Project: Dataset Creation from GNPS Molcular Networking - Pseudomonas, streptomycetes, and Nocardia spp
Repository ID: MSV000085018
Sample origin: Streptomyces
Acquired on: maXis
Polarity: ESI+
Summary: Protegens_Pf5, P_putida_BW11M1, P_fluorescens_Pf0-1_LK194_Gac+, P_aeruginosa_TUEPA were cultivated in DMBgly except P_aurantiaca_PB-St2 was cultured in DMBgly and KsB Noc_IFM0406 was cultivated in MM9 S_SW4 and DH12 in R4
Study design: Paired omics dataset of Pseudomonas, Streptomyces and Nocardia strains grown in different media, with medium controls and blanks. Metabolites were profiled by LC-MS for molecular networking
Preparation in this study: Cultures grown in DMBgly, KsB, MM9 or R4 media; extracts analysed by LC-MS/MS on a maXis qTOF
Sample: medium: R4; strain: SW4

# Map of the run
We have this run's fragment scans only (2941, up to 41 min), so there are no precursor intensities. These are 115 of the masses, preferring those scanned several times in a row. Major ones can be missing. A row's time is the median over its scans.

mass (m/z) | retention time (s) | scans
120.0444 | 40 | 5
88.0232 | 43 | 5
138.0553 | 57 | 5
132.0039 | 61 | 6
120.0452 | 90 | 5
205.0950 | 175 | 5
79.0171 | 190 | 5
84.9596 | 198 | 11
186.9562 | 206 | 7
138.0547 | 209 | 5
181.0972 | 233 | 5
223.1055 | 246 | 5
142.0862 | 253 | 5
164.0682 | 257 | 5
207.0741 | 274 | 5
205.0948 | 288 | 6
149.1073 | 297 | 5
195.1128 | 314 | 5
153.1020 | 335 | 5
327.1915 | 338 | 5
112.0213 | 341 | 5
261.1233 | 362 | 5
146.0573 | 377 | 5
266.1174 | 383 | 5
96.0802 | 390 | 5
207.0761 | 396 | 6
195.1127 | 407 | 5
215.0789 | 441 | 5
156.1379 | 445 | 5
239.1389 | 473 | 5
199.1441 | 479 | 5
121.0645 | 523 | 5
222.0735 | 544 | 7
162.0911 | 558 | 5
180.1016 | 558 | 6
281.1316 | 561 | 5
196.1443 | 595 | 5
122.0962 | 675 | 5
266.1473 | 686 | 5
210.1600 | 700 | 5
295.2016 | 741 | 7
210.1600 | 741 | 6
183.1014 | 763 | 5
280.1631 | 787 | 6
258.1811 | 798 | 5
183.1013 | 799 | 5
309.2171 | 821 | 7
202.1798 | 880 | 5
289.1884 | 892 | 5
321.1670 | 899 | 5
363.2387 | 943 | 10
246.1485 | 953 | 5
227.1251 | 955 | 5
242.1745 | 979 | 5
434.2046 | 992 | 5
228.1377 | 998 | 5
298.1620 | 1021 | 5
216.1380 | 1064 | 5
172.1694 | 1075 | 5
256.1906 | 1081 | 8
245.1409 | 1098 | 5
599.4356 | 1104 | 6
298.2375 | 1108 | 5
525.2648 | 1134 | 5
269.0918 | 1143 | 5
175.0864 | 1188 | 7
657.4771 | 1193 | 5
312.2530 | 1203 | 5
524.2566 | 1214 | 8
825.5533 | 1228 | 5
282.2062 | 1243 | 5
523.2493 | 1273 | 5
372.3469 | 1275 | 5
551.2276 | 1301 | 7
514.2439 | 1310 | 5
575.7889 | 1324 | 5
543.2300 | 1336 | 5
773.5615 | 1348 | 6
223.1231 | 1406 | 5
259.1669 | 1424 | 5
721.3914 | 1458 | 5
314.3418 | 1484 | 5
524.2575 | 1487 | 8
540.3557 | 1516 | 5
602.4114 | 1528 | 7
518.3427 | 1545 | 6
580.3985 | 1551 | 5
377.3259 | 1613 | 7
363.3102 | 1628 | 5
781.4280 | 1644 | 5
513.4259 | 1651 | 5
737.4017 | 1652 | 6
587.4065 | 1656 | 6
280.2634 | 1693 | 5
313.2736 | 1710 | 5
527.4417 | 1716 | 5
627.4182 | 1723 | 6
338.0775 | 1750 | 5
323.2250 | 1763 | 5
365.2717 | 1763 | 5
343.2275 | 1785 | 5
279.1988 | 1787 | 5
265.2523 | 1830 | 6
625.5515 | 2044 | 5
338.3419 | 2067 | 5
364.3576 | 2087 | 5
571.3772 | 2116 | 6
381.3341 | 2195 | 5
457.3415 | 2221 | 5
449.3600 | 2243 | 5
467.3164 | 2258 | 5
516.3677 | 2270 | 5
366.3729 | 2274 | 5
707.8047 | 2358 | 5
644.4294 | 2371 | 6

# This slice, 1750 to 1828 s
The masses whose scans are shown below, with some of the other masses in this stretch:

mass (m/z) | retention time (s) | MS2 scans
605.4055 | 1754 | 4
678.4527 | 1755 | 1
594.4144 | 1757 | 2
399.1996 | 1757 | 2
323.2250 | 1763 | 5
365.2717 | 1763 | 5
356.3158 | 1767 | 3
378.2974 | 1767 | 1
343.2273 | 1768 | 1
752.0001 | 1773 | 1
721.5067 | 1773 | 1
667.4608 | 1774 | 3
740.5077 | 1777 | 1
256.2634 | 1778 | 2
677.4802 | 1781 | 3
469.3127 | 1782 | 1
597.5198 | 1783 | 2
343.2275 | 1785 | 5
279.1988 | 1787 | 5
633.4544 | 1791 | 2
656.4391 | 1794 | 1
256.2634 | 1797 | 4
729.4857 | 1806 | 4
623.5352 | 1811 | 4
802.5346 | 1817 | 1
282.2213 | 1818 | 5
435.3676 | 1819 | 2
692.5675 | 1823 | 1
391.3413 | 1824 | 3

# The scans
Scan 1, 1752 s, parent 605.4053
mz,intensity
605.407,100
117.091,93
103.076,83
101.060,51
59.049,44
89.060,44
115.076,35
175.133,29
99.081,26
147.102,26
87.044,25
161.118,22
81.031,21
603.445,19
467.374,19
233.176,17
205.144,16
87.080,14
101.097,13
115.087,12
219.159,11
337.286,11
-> Small ions: 161.118 C8H17O3+, 147.102 C7H15O3+, 117.091 C6H13O2+, 115.087 C5H11N2O+, 115.076 C6H11O2+, 103.076 C5H11O2+, 101.097 C6H13O+, 101.060 C5H9O2+, 99.081 C6H11O+, 89.060 C4H9O2+, 87.080 C5H11O+, 87.044 C4H7O2+, 59.049 C3H7O+. Formula candidates: C35H57O8+ 0.46.

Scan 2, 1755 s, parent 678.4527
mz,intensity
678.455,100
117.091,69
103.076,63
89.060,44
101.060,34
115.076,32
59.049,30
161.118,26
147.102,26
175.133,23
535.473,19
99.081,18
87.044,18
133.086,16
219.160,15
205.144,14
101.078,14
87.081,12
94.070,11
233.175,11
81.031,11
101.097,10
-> Small ions: 161.118 C8H17O3+, 147.102 C7H15O3+, 133.086 C6H13O3+, 117.091 C6H13O2+, 115.076 C6H11O2+, 103.076 C5H11O2+, 101.097 C6H13O+, 101.060 C5H9O2+, 99.081 C6H11O+, 89.060 C4H9O2+, 87.081 C5H11O+, 87.044 C4H7O2+, 59.049 C3H7O+.

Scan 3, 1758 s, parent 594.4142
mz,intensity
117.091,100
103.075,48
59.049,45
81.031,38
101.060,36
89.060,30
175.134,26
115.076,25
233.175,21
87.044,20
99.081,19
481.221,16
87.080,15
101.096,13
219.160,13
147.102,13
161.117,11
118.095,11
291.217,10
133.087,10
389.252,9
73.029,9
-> Small ions: 161.117 C8H17O3+, 147.102 C7H15O3+, 133.087 C6H13O3+, 117.091 C6H13O2+, 115.076 C6H11O2+, 103.075 C5H11O2+, 101.096 C6H13O+, 101.060 C5H9O2+, 99.081 C6H11O+, 89.060 C4H9O2+, 87.080 C5H11O+, 87.044 C4H7O2+, 73.029 C3H5O2+, 59.049 C3H7O+.

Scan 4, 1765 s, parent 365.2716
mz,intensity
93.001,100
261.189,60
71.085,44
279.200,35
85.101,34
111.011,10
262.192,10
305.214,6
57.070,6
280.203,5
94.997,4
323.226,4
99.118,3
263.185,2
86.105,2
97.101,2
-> Ion C19H41O4S+, likely [M+H]+ of C19H40O4S; structure open. Confidence 0.81.
Fragment ions:
57.070 = C4H9+
71.085 = C5H11+
85.101 = C6H13+
93.001 = C2H5O2S+
111.011 = C2H7O3S+
261.189 = C14H29O2S+ (C5H12O2 lost)
279.200 = C14H31O3S+ (C5H10O lost)
305.214 = C16H33O3S+ (C3H8O lost)

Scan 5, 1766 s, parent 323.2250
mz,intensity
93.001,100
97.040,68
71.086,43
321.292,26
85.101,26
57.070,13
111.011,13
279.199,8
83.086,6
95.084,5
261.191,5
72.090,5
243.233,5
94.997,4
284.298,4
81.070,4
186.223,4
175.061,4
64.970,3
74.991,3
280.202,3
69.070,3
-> Tentatively 2-(2-dodecylsulfonylethoxy)ethanol, CCCCCCCCCCCCS(=O)(=O)CCOCCO or a related isomer (C16H34O4S, [M+H]+). Confidence 0.50.
Fragment ions:
57.070 = C4H9+
71.086 = C5H11+
83.086 = C6H11+
85.101 = C6H13+
93.001 = C2H5O2S+
111.011 = C2H7O3S+
243.233 = C15H31O2+ (CH4O2S lost)
279.199 = C14H31O3S+ (C2H4O lost)
Possible structures for C16H34O4S [M+H]+ (probability):
2-(2-dodecylsulfonylethoxy)ethanol, CCCCCCCCCCCCS(=O)(=O)CCOCCO (41%)
other (59%)

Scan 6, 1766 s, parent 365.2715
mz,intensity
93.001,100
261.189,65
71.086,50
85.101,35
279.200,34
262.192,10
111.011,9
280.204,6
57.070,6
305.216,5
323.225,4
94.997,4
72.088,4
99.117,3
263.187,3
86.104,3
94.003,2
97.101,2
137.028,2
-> Ion C19H41O4S+, likely [M+H]+ of C19H40O4S; structure open. Confidence 0.81.
Fragment ions:
57.070 = C4H9+
71.086 = C5H11+
85.101 = C6H13+
93.001 = C2H5O2S+
111.011 = C2H7O3S+
261.189 = C14H29O2S+ (C5H12O2 lost)
279.200 = C14H31O3S+ (C5H10O lost)
305.216 = C16H33O3S+ (C3H8O lost)

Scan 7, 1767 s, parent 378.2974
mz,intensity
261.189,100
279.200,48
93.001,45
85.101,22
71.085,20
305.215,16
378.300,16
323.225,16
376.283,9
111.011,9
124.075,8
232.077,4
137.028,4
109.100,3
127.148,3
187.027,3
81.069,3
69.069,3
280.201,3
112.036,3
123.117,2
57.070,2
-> Composition C21H41NNaO3+; not identified further. Another ion of the same compound would help confirm this. Some main peaks are unassigned, so the spectrum may be mixed.

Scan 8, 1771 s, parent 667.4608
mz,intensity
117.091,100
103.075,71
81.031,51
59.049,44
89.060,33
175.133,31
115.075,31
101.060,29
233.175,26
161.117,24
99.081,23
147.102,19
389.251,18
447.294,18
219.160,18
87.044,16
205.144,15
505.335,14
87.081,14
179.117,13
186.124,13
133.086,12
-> Small ions: 161.117 C8H17O3+, 147.102 C7H15O3+, 133.086 C6H13O3+, 117.091 C6H13O2+, 115.075 C6H11O2+, 103.075 C5H11O2+, 101.060 C5H9O2+, 99.081 C6H11O+, 89.060 C4H9O2+, 87.081 C5H11O+, 87.044 C4H7O2+, 59.049 C3H7O+.

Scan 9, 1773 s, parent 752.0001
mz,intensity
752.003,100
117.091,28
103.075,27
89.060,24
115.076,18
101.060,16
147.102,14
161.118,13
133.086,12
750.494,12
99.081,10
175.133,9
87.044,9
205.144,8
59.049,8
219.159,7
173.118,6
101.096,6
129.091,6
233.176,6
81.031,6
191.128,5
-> Small ions: 173.118 C9H17O3+, 161.118 C8H17O3+, 147.102 C7H15O3+, 133.086 C6H13O3+, 129.091 C7H13O2+, 117.091 C6H13O2+, 115.076 C6H11O2+, 103.075 C5H11O2+, 101.096 C6H13O+, 101.060 C5H9O2+, 99.081 C6H11O+, 89.060 C4H9O2+, 87.044 C4H7O2+, 59.049 C3H7O+.

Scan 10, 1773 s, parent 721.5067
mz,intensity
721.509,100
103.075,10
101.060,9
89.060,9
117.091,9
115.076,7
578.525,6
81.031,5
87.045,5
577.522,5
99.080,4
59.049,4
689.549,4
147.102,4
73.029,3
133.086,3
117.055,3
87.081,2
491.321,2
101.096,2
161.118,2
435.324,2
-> Tentative composition C36H74NaO12+. Confidence 0.63.
Fragment ions:
59.049 = C3H7O+
73.029 = C3H5O2+
81.031 = C3H6NaO+
87.045 = C4H7O2+
87.081 = C5H11O+
89.060 = C4H9O2+
99.080 = C6H11O+
101.060 = C5H9O2+
101.096 = C6H13O+
103.075 = C5H11O2+
115.076 = C6H11O2+
117.055 = C5H9O3+
117.091 = C6H13O2+
133.086 = C6H13O3+
147.102 = C7H15O3+
161.118 = C8H17O3+
491.321 = C23H48NaO9+
721.509 = C36H74NaO12+ precursor

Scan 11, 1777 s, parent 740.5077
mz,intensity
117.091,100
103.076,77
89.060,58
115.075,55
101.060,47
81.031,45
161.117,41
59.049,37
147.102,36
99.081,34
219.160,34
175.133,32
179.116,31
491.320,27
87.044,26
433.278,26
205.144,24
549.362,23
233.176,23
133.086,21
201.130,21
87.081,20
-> Small ions: 161.117 C8H17O3+, 147.102 C7H15O3+, 133.086 C6H13O3+, 117.091 C6H13O2+, 115.075 C6H11O2+, 103.076 C5H11O2+, 101.060 C5H9O2+, 99.081 C6H11O+, 89.060 C4H9O2+, 87.081 C5H11O+, 87.044 C4H7O2+, 59.049 C3H7O+.

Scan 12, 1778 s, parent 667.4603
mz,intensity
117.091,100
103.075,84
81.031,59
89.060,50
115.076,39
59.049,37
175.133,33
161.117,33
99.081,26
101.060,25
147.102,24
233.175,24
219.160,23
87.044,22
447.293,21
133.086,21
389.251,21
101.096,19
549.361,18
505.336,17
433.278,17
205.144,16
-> Small ions: 161.117 C8H17O3+, 147.102 C7H15O3+, 133.086 C6H13O3+, 117.091 C6H13O2+, 115.076 C6H11O2+, 103.075 C5H11O2+, 101.096 C6H13O+, 101.060 C5H9O2+, 99.081 C6H11O+, 89.060 C4H9O2+, 87.044 C4H7O2+, 59.049 C3H7O+.

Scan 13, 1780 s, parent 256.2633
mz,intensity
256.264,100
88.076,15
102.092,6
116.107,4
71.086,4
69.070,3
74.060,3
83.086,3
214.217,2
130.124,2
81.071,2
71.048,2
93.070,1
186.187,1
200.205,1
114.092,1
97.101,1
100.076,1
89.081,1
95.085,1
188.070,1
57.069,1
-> [M+H]+ of C16H33NO; probably Palmitamide, CCCCCCCCCCCCCCCC(N)=O or a near isomer. Confidence 0.84. Likely class: Fatty Acyls.
Fragment ions:
57.069 = C4H9+ (C12H25NO lost)
69.070 = C5H9+ (C11H25NO lost)
71.048 = C4H7O+ (C12H27N lost)
71.086 = C5H11+ (C11H23NO lost)
74.060 = C3H8NO+ (C13H26 lost)
83.086 = C6H11+ (C10H23NO lost)
88.076 = C4H10NO+ (C12H24 lost)
93.070 = C7H9+
95.085 = C7H11+
97.101 = C7H13+ (C9H21NO lost)
100.076 = C5H10NO+ (C11H24 lost)
102.092 = C5H12NO+ (C11H22 lost)
114.092 = C6H12NO+ (C10H22 lost)
116.107 = C6H14NO+ (C10H20 lost)
214.217 = C13H28NO+ (C3H6 lost)
256.264 = C16H34NO+ precursor

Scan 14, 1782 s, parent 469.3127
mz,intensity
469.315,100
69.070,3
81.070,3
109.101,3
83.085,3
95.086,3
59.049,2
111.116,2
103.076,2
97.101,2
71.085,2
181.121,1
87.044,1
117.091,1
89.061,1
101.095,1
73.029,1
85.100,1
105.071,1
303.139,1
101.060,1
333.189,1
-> Small ions: 117.091 C6H13O2+, 111.116 C8H15+, 109.101 C8H13+, 103.076 C5H11O2+, 101.060 C5H9O2+, 95.086 C7H11+, 87.044 C4H7O2+, 83.085 C6H11+, 81.070 C6H9+, 73.029 C3H5O2+, 71.085 C5H11+, 69.070 C5H9+, 59.049 C3H7O+. Formula candidates: C24H46NaO7+ 0.15.

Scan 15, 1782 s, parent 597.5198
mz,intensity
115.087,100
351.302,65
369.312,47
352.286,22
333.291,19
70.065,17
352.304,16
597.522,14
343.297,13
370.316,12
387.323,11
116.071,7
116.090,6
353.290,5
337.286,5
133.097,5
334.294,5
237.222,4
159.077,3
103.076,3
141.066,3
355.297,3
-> Ion C35H69N2O5+, likely [M+H]+ of C35H68N2O5; structure open. Confidence 0.97. Likely class: Carboxylic acids and derivatives.
Fragment ions:
70.065 = C4H8N+
115.087 = C5H11N2O+
116.071 = C5H10NO2+
133.097 = C5H13N2O2+
237.222 = C16H29O+
337.286 = C20H37N2O2+
343.297 = C19H39N2O3+
351.302 = C21H39N2O2+
352.286 = C21H38NO3+
369.312 = C21H41N2O3+
387.323 = C21H43N2O4+
597.522 = C35H69N2O5+ precursor
Possible structures for C35H68N2O5 [M+H]+ (probability):
CCCCCCCCCCCCCC(=O)OC(CCCCCCCCCCCCC)CC(=O)NC(CCCN)C(=O)O (in silico) (16%)
other (84%)

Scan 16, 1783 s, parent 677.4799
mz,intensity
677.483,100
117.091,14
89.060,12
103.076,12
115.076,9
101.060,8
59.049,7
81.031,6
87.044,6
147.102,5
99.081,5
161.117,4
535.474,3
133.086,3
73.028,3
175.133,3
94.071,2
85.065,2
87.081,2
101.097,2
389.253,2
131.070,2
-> Small ions: 161.117 C8H17O3+, 147.102 C7H15O3+, 133.086 C6H13O3+, 131.070 C6H11O3+, 117.091 C6H13O2+, 115.076 C6H11O2+, 103.076 C5H11O2+, 101.097 C6H13O+, 101.060 C5H9O2+, 99.081 C6H11O+, 89.060 C4H9O2+, 87.081 C5H11O+, 87.044 C4H7O2+, 85.065 C5H9O+, 73.028 C3H5O2+, 59.049 C3H7O+.

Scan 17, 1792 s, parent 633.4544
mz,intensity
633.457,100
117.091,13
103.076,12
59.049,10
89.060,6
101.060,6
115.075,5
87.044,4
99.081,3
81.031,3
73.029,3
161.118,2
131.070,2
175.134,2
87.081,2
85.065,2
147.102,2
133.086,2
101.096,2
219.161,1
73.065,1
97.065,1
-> Small ions: 161.118 C8H17O3+, 147.102 C7H15O3+, 133.086 C6H13O3+, 131.070 C6H11O3+, 117.091 C6H13O2+, 115.075 C6H11O2+, 103.076 C5H11O2+, 101.096 C6H13O+, 101.060 C5H9O2+, 99.081 C6H11O+, 97.065 C6H9O+, 89.060 C4H9O2+, 87.081 C5H11O+, 87.044 C4H7O2+, 85.065 C5H9O+, 73.065 C4H9O+, 73.029 C3H5O2+, 59.049 C3H7O+. Formula candidates: C34H65O10+ 0.19.

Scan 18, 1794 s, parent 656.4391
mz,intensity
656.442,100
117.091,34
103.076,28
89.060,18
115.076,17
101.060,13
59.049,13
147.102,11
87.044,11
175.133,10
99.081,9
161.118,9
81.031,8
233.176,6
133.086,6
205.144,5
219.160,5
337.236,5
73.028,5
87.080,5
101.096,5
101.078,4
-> Small ions: 161.118 C8H17O3+, 147.102 C7H15O3+, 133.086 C6H13O3+, 117.091 C6H13O2+, 115.076 C6H11O2+, 103.076 C5H11O2+, 101.096 C6H13O+, 101.060 C5H9O2+, 99.081 C6H11O+, 89.060 C4H9O2+, 87.080 C5H11O+, 87.044 C4H7O2+, 73.028 C3H5O2+, 59.049 C3H7O+.

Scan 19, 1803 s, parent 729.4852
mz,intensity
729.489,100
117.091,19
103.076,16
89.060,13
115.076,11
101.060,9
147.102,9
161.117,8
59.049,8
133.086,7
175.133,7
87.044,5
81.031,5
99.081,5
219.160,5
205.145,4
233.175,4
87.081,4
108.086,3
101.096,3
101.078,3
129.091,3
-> Small ions: 161.117 C8H17O3+, 147.102 C7H15O3+, 133.086 C6H13O3+, 129.091 C7H13O2+, 117.091 C6H13O2+, 115.076 C6H11O2+, 103.076 C5H11O2+, 101.096 C6H13O+, 101.060 C5H9O2+, 99.081 C6H11O+, 89.060 C4H9O2+, 87.081 C5H11O+, 87.044 C4H7O2+, 59.049 C3H7O+.

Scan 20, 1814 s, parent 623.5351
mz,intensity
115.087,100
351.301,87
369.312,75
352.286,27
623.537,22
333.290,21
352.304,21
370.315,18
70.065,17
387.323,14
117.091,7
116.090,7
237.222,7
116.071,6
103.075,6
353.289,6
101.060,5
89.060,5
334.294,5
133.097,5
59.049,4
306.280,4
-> Ion C37H71N2O5+, likely [M+H]+ of C37H70N2O5; structure open. Confidence 0.97.
Fragment ions:
59.049 = C3H7O+
70.065 = C4H8N+
101.060 = C5H9O2+
103.075 = C5H11O2+
115.087 = C5H11N2O+
116.071 = C5H10NO2+
133.097 = C5H13N2O2+
237.222 = C16H29O+
306.280 = C20H36NO+
333.290 = C21H37N2O+
351.301 = C21H39N2O2+
352.286 = C21H38NO3+
369.312 = C21H41N2O3+
387.323 = C21H43N2O4+
623.537 = C37H71N2O5+ precursor
Possible structures for C37H70N2O5 [M+H]+ (probability):
CCCCCCC=CCCCCCCCC(=O)OC(CCCCCCCC)CCCCCCC(=O)NC(CCCN)C(=O)O (15%)
CCCCCCC=CCCCCCCCC(=O)OC(CCCCCCCCCCCCC)CC(=O)NC(CCCN)C(=O)O (in silico) (8%)
other (77%)

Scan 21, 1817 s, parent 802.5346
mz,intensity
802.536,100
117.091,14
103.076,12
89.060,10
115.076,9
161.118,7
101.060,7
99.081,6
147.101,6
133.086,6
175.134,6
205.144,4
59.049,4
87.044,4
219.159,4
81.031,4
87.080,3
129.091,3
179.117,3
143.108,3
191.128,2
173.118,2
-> Small ions: 173.118 C9H17O3+, 161.118 C8H17O3+, 133.086 C6H13O3+, 129.091 C7H13O2+, 117.091 C6H13O2+, 115.076 C6H11O2+, 103.076 C5H11O2+, 101.060 C5H9O2+, 99.081 C6H11O+, 89.060 C4H9O2+, 87.080 C5H11O+, 87.044 C4H7O2+, 59.049 C3H7O+.

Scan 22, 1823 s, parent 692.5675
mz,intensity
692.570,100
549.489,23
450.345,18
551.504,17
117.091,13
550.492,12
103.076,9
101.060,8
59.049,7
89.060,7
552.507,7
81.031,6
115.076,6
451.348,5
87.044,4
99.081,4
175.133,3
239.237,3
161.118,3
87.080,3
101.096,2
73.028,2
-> Small ions: 161.118 C8H17O3+, 117.091 C6H13O2+, 115.076 C6H11O2+, 103.076 C5H11O2+, 101.096 C6H13O+, 101.060 C5H9O2+, 99.081 C6H11O+, 89.060 C4H9O2+, 87.080 C5H11O+, 87.044 C4H7O2+, 73.028 C3H5O2+, 59.049 C3H7O+.

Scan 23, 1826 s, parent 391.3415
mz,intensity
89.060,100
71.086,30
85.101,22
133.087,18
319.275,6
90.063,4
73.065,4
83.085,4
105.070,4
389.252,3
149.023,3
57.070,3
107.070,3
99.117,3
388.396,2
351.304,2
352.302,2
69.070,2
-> Tentatively 2-[2-[2-(2-tetradecoxyethoxy)ethoxy]ethoxy]ethanol, CCCCCCCCCCCCCCOCCOCCOCCOCCO or a related isomer (C22H46O5, [M+H]+). Confidence 0.63. Likely class: Organooxygen compounds.
Fragment ions:
71.086 = C5H11+
85.101 = C6H13+

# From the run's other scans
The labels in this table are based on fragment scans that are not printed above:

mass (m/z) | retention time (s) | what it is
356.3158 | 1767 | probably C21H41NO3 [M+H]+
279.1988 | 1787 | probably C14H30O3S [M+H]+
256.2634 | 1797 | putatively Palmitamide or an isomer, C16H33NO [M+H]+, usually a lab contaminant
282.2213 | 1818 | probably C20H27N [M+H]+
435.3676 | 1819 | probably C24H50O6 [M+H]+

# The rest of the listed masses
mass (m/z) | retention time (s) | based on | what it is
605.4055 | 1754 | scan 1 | not assigned
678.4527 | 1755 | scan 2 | not assigned
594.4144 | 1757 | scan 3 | not assigned
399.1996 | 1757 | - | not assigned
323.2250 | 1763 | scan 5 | tentatively 2-(2-dodecylsulfonylethoxy)ethanol or an isomer, C16H34O4S [M+H]+
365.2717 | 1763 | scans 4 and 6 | probably C19H40O4S [M+H]+
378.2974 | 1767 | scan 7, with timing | probably [M+Na]+ of the molecule that gives 356.3158 (C21H41NO3)
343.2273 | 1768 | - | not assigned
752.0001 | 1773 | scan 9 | not assigned
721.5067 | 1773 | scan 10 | tentatively C36H74NaO12+
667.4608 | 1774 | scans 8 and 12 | not assigned
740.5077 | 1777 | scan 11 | not assigned
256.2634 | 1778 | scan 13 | likely Palmitamide or an isomer, C16H33NO [M+H]+, usually a lab contaminant
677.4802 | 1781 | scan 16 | not assigned
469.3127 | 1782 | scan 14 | not assigned
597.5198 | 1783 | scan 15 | probably C35H68N2O5 [M+H]+
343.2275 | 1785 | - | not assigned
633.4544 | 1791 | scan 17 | not assigned
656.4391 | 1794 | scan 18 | not assigned
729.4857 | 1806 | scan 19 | not assigned
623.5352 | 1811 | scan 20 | probably C37H70N2O5 [M+H]+
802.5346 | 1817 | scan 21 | not assigned
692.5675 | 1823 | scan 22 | not assigned
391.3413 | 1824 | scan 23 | tentatively 2-[2-[2-(2-tetradecoxyethoxy)ethoxy]ethoxy]ethanol or an isomer, C22H46O5 [M+H]+, usually a lab contaminant

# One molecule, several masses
- At 1767 s, 2 masses probably come from one molecule, C21H41NO3: 356.3158 [M+H]+ and 378.2974 [M+Na]+.